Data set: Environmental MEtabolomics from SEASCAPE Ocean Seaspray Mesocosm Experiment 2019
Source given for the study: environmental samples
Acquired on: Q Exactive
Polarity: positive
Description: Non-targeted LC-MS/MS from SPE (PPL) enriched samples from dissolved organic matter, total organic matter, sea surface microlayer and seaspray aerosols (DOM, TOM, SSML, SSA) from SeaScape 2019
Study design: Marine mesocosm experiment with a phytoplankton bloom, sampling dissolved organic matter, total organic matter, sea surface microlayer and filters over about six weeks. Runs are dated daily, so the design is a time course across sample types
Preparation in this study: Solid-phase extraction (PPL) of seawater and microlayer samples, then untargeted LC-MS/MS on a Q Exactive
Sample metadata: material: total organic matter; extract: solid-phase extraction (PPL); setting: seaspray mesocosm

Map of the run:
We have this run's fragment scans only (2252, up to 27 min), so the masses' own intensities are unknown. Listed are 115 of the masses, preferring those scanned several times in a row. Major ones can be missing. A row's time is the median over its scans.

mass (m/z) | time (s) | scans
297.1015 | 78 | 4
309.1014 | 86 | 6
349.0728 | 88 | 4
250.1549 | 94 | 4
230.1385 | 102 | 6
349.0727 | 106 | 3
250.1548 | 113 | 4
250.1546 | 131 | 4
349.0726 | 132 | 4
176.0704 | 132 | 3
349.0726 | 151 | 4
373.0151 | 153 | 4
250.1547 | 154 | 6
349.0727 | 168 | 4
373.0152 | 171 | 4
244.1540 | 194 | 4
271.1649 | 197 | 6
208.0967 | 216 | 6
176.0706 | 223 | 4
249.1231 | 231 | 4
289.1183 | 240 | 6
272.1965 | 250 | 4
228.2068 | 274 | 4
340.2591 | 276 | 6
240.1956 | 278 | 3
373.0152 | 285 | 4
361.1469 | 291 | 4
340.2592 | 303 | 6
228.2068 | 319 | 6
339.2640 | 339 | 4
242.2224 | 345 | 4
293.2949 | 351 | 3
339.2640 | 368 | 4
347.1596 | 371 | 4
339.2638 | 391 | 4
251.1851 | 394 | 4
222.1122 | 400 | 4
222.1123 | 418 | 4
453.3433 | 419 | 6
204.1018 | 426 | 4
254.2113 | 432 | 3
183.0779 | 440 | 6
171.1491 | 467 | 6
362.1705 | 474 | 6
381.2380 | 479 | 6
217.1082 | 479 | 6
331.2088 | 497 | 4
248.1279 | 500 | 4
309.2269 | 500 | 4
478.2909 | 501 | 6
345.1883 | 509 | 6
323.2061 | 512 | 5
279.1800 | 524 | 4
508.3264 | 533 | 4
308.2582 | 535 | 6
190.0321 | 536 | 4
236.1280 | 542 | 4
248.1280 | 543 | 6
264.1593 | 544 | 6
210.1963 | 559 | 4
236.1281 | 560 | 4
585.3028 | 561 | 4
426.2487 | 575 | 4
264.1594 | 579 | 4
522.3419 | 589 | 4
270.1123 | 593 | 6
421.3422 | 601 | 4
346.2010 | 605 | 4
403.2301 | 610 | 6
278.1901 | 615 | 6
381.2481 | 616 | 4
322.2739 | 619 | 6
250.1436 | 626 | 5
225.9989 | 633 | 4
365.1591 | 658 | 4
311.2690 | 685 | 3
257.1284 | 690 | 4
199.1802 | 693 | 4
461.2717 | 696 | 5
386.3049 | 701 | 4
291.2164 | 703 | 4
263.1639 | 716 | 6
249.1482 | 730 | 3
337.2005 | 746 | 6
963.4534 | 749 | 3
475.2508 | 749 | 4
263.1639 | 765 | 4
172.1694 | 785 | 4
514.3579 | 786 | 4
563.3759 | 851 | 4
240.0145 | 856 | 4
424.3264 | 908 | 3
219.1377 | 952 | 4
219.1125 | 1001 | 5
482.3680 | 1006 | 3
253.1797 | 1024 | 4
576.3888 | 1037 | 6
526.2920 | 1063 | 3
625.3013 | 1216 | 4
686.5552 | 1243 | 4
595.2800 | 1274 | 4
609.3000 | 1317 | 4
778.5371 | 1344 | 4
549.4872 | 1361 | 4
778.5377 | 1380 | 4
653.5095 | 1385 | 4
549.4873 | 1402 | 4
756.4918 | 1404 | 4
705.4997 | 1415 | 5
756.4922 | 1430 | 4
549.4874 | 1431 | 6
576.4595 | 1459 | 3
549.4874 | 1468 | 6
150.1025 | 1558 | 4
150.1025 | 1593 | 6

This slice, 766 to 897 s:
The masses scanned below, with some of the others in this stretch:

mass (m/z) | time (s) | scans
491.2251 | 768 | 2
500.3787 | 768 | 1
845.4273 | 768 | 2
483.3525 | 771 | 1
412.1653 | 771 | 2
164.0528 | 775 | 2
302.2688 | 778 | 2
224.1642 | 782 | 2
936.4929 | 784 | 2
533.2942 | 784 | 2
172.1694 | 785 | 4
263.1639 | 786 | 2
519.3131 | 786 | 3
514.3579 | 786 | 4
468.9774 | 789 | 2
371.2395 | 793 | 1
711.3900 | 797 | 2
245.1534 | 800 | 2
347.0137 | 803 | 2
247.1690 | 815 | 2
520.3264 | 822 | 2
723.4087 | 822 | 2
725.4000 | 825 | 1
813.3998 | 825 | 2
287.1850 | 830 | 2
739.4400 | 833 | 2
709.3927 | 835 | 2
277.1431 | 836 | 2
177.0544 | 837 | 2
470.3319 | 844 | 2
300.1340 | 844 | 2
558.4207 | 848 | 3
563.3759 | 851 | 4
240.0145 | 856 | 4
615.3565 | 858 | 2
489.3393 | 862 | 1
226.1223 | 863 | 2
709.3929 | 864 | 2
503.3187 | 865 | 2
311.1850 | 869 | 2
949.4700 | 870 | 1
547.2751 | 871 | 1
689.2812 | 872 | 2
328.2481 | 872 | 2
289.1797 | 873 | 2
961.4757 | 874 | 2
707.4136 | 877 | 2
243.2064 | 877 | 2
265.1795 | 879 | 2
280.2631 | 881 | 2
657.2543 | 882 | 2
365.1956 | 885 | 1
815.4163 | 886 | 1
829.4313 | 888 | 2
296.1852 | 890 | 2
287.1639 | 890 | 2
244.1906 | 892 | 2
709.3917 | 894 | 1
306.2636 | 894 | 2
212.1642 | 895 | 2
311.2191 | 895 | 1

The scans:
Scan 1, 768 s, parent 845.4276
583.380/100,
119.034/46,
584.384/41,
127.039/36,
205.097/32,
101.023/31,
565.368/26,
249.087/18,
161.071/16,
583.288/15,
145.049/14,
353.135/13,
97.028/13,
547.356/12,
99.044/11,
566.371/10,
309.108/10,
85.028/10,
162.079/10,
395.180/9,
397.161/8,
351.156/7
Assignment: Low-mass fragments fit 145.049 C6H9O4+, 127.039 C6H7O3+, 119.034 C4H7O4+, 101.023 C4H5O3+, 99.044 C5H7O2+, 97.028 C5H5O2+, 85.028 C4H5O2+.

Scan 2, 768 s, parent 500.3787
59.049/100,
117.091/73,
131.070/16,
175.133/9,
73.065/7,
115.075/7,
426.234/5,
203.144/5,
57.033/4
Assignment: Likely PPG (8), CC(O)COC(C)COC(C)COC(C)COC(C)COC(C)COC(C)COC(C)CO (C24H50O9, [M+NH4]+). Confidence 0.71.
Fragment ions:
- 203.144 C14H19O+
- 175.133 C9H19O3+
- 131.070 C6H11O3+
- 117.091 C6H13O2+
- 115.075 C6H11O2+
- 73.065 C4H9O+
- 59.049 C3H7O+
- 57.033 C3H5O+
Possible structures for C24H50O9 [M+NH4]+ (probability):
- PPG (8), CC(O)COC(C)COC(C)COC(C)COC(C)COC(C)COC(C)COC(C)CO, p=0.71
- CC(O)COC(C)COC(C)COC(C)COCC(C)OCC(C)OCC(C)OCC(C)O, p=0.06
- none of these, p=0.23

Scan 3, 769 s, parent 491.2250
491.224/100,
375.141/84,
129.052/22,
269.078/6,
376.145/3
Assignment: Tentative composition C24H36NaO9+. Confidence 0.89.
Fragment ions:
- 491.224 precursor
- 375.141 C18H24NaO7+
- 269.078 C14H14NaO4+
- 129.052 C4H10NaO3+

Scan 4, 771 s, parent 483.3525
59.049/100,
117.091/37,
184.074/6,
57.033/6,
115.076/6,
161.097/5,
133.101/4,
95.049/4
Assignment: Comes out with scan 2, and the two masses fit one molecule, C24H50O9, as [M+NH4]+ there and [M+H]+ here. Likely PPG (8), CC(O)COC(C)COC(C)COC(C)COC(C)COC(C)COC(C)COC(C)CO (C24H50O9, [M+H]+). Confidence 0.82. Class: Organooxygen compounds.
Fragment ions:
- 161.097 C11H13O+
- 133.101 C10H13+
- 117.091 C6H13O2+
- 115.076 C6H11O2+
- 95.049 C6H7O+
- 59.049 C3H7O+
- 57.033 C3H5O+
Possible structures for C24H50O9 [M+H]+ (probability):
- PPG (8), CC(O)COC(C)COC(C)COC(C)COC(C)COC(C)COC(C)COC(C)CO, p=0.82
- none of these, p=0.18

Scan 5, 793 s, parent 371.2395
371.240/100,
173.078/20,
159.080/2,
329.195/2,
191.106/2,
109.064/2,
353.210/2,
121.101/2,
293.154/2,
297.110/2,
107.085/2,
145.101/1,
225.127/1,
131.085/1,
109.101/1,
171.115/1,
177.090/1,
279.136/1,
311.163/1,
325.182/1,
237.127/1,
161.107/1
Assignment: Low-mass fragments fit 161.107 C10H13N2+, 145.101 C11H13+, 131.085 C10H11+, 121.101 C9H13+, 109.064 C7H9O+, 107.085 C8H11+.

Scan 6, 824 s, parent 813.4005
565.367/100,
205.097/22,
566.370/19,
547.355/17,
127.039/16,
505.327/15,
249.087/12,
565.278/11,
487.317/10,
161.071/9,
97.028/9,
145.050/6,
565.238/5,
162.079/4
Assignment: Low-mass fragments fit 145.050 C6H9O4+, 127.039 C6H7O3+, 97.028 C5H5O2+.

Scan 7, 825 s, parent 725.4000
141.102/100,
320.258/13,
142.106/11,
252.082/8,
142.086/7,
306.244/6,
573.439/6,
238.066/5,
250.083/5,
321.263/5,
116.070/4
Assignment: Low-mass fragments fit 142.086 C7H12NO2+, 141.102 C7H13N2O+.

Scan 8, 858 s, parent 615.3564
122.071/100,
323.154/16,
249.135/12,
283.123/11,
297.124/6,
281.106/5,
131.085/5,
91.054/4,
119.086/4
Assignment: Candidate ion formulas, none certain: C25H47N10O8+, score 0.08. Low-mass fragments fit 122.071 C6H8N3+.

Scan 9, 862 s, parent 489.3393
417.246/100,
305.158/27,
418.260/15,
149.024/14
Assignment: Likely formula C24H50O8 ([M+Na]+, ion C24H50NaO8+). This scan alone may not settle the call. Confidence 0.71.
Fragment ions:
- 417.246 C19H38NaO8+ (C5H12 lost)
Possible structures for C24H50O8 [M+Na]+ (probability):
- OCCCCCCCCCCCCOCCOCCOCCOCCOCCOCCO, p=0.16
- CCCCCCCCCCOCCOCCOCCOCCOCCOCCOCCO, p=0.13
- CCCCCCCCCCC(O)COCCOCCOCCOCCOCCOCCO, p=0.07
- CC(C)CCCCCCCOCCOCCOCCOCCOCCOCCOCCO, p=0.05
- none of these, p=0.59

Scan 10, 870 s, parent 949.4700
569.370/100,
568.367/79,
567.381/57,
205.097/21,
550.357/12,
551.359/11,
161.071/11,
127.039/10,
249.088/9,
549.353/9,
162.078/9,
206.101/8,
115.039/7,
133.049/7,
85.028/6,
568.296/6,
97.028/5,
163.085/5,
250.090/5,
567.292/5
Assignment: Low-mass fragments fit 133.049 C5H9O4+, 127.039 C6H7O3+, 115.039 C5H7O3+, 97.028 C5H5O2+, 85.028 C4H5O2+.

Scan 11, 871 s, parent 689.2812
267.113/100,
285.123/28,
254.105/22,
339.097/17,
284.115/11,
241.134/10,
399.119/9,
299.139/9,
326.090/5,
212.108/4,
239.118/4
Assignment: Tentative composition C36H41N4O10+. Confidence 0.69.
Fragment ions:
- 399.119 C20H19N2O7+
- 339.097 C18H15N2O5+
- 299.139 C17H19N2O3+
- 285.123 C16H17N2O3+
- 284.115 C16H16N2O3+•
- 267.113 C16H15N2O2+
- 254.105 C15H14N2O2+•
- 241.134 C15H17N2O+
- 239.118 C15H15N2O+

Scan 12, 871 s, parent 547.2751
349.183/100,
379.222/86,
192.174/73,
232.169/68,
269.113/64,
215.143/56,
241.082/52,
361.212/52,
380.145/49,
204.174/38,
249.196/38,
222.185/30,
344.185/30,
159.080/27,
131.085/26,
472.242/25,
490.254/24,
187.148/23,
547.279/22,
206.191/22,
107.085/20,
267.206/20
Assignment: Candidate ion formulas, none certain: C27H39N4O8+, score 0.14. Neutral losses: C2H5NO2 to 472.242. Low-mass fragments fit 131.085 C10H11+, 107.085 C8H11+.

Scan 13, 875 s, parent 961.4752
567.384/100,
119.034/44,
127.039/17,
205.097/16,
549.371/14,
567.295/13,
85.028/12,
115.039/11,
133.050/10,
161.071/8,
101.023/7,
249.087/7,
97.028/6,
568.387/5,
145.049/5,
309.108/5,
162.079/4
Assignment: Low-mass fragments fit 133.050 C5H9O4+, 127.039 C6H7O3+, 119.034 C4H7O4+, 115.039 C5H7O3+, 101.023 C4H5O3+, 97.028 C5H5O2+, 85.028 C4H5O2+.

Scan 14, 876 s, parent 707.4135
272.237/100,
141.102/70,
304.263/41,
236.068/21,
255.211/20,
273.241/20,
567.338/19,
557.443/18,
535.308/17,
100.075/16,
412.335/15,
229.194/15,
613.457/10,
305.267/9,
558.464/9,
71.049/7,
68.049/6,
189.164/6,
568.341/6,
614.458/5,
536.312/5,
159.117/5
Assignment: Low-mass fragments fit 141.102 C7H13N2O+, 100.075 C5H10NO+, 71.049 C4H7O+, 68.049 C4H6N+.

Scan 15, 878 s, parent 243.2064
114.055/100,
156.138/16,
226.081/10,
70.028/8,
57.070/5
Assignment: Tentatively N,N-dibutylmorpholine-4-carboxamide, CCCCN(CCCC)C(=O)N1CCOCC1 (C13H26N2O2, [M+H]+). Confidence 0.52.
Fragment ions:
- 156.138 C9H18NO+ (C4H9NO lost)
- 114.055 C5H8NO2+
- 70.028 C3H4NO+
- 57.070 C4H9+
Possible structures for C13H26N2O2 [M+H]+ (probability):
- N,N-dibutylmorpholine-4-carboxamide, CCCCN(CCCC)C(=O)N1CCOCC1, p=0.52
- none of these, p=0.48

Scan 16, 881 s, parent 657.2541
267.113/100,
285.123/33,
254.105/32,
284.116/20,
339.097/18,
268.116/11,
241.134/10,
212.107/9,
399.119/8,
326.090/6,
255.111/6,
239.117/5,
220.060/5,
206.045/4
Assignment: Tentative composition C35H37N4O9+. Confidence 0.69.
Fragment ions:
- 399.119 C20H19N2O7+
- 339.097 C18H15N2O5+
- 285.123 C16H17N2O3+
- 284.116 C16H16N2O3+•
- 267.113 C16H15N2O2+
- 254.105 C15H14N2O2+•
- 241.134 C15H17N2O+
- 239.117 C15H15N2O+
- 220.060 C11H10NO4+
- 212.107 C14H14NO+
- 206.045 C10H8NO4+

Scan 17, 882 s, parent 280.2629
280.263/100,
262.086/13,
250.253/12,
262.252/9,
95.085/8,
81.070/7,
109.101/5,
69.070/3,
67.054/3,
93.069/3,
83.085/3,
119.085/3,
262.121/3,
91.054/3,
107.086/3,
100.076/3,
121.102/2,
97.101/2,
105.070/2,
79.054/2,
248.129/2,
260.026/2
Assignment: The ion is C18H34NO+. Confidence 1.00.
Fragment ions:
- 280.263 precursor
- 262.252 C18H32N+ (H2O lost)
- 250.253 C17H32N+ (CH2O lost)
- 121.102 C9H13+
- 119.085 C9H11+
- 109.101 C8H13+
- 107.086 C8H11+
- 105.070 C8H9+
- 100.076 C5H10NO+
- 97.101 C7H13+
- 95.085 C7H11+
- 93.069 C7H9+
- 91.054 C7H7+
- 83.085 C6H11+
- 81.070 C6H9+
- 79.054 C6H7+
- 69.070 C5H9+
- 67.054 C5H7+

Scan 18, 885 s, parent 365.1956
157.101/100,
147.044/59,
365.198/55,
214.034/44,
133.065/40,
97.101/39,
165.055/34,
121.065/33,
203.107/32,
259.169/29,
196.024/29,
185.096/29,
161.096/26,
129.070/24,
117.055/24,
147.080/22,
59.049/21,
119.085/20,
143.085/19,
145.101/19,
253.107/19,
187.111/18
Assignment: Likely formula C20H28O6 ([M+H]+, ion C20H29O6+). Confidence 0.88.
Fragment ions:
- 365.198 precursor
- 259.169 C17H23O2+
- 253.107 C13H17O5+
- 203.107 C13H15O2+
- 187.111 C13H15O+
- 185.096 C13H13O+
- 165.055 C9H9O3+
- 161.096 C11H13O+
- 157.101 C12H13+
- 147.080 C10H11O+
- 147.044 C9H7O2+
- 145.101 C11H13+
- 143.085 C11H11+
- 133.065 C9H9O+
- 129.070 C10H9+
- 121.065 C8H9O+
- 119.085 C9H11+
- 117.055 C5H9O3+
- 97.101 C7H13+
- 59.049 C3H7O+

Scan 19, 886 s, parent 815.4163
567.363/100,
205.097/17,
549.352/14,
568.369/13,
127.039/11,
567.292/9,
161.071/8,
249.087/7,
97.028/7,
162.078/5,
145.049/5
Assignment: Low-mass fragments fit 127.039 C6H7O3+, 97.028 C5H5O2+.

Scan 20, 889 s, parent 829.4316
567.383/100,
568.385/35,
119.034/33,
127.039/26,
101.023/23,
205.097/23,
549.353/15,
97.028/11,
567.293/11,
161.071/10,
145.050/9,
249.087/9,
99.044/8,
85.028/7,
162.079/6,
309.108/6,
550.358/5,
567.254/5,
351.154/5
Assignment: Low-mass fragments fit 145.050 C6H9O4+, 127.039 C6H7O3+, 119.034 C4H7O4+, 101.023 C4H5O3+, 99.044 C5H7O2+, 97.028 C5H5O2+, 85.028 C4H5O2+.

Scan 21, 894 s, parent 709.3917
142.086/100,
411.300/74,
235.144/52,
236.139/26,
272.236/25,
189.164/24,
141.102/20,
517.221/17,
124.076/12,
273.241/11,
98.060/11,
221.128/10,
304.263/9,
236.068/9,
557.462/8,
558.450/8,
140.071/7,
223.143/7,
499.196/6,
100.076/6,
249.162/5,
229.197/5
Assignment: Low-mass fragments fit 142.086 C7H12NO2+, 141.102 C7H13N2O+, 140.071 C7H10NO2+, 124.076 C7H10NO+, 100.076 C5H10NO+, 98.060 C5H8NO+.

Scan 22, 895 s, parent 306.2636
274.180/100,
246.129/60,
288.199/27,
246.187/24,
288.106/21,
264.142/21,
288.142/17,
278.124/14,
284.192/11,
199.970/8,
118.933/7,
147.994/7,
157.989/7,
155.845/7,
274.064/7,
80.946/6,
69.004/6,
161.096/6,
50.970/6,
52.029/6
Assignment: Tentative composition C16H36NO4+. This scan alone may not settle the call.

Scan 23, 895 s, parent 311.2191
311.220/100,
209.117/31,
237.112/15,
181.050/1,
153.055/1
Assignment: Tentative composition C16H32NaO4+. Another ion of the same compound would help confirm this.

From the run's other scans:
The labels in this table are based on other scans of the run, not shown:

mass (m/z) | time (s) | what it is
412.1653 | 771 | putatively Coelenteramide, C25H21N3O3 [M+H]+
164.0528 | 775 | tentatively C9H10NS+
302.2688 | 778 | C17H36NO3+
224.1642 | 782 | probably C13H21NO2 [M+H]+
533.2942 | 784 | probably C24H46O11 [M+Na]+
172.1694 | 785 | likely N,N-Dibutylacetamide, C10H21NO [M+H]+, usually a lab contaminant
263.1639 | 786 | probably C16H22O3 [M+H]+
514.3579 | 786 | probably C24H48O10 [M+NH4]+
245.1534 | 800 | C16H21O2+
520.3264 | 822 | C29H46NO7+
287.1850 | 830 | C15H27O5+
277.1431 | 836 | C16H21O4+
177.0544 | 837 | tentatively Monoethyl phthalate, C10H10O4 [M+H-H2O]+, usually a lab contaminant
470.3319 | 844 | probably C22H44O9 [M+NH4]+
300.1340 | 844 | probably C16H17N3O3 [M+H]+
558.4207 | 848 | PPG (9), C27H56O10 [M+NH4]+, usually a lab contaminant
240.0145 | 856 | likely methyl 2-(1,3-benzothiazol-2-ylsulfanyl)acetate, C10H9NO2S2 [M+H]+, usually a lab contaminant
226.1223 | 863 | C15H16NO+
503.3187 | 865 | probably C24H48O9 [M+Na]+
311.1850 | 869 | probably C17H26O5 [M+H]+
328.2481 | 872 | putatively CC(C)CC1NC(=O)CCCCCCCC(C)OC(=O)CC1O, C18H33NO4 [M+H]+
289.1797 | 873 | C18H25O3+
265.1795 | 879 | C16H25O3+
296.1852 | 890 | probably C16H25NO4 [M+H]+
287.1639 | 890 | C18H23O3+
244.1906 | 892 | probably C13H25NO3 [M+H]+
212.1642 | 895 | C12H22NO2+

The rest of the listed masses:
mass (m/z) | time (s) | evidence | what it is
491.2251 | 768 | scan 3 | tentatively C24H36NaO9+
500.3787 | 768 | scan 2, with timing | probably [M+NH4]+ of the molecule that gives 483.3525 (likely PPG (8)), usually a lab contaminant
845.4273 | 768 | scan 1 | unassigned
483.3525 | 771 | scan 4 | likely PPG (8), C24H50O9 [M+H]+, usually a lab contaminant
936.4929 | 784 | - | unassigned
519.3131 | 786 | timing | probably [M+Na]+ of the molecule that gives 514.3579 (C24H48O10)
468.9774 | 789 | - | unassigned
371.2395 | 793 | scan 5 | unassigned
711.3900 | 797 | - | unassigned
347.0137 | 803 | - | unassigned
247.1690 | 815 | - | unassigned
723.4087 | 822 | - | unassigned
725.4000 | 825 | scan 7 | unassigned
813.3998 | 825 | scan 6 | unassigned
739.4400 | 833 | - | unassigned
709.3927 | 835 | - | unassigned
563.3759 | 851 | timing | probably [M+Na]+ of the molecule that gives 558.4207 (PPG (9)), usually a lab contaminant
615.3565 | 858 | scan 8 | unassigned
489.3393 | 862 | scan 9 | probably C24H50O8 [M+Na]+
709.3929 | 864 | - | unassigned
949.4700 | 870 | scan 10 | unassigned
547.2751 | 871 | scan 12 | unassigned
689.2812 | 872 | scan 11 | tentatively C36H41N4O10+
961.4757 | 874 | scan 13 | unassigned
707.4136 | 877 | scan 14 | unassigned
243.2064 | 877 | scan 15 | tentatively N,N-dibutylmorpholine-4-carboxamide, C13H26N2O2 [M+H]+, usually a lab contaminant
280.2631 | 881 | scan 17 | C18H34NO+
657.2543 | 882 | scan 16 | tentatively C35H37N4O9+
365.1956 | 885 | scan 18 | probably C20H28O6 [M+H]+
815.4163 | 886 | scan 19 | unassigned
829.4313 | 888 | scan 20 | unassigned
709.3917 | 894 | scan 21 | unassigned
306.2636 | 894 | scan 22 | tentatively C16H36NO4+
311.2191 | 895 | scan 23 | tentatively C16H32NaO4+

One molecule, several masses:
- At 771 s, 2 masses probably come from one molecule, likely PPG (8) (C24H50O9), usually a lab contaminant: 483.3525 [M+H]+ and 500.3787 [M+NH4]+.
- At 786 s, 2 masses probably come from one molecule, C24H48O10: 514.3579 [M+NH4]+ and 519.3131 [M+Na]+.
- At 848 s, 2 masses probably come from one molecule, PPG (9) (C27H56O10), usually a lab contaminant: 558.4207 [M+NH4]+ and 563.3759 [M+Na]+.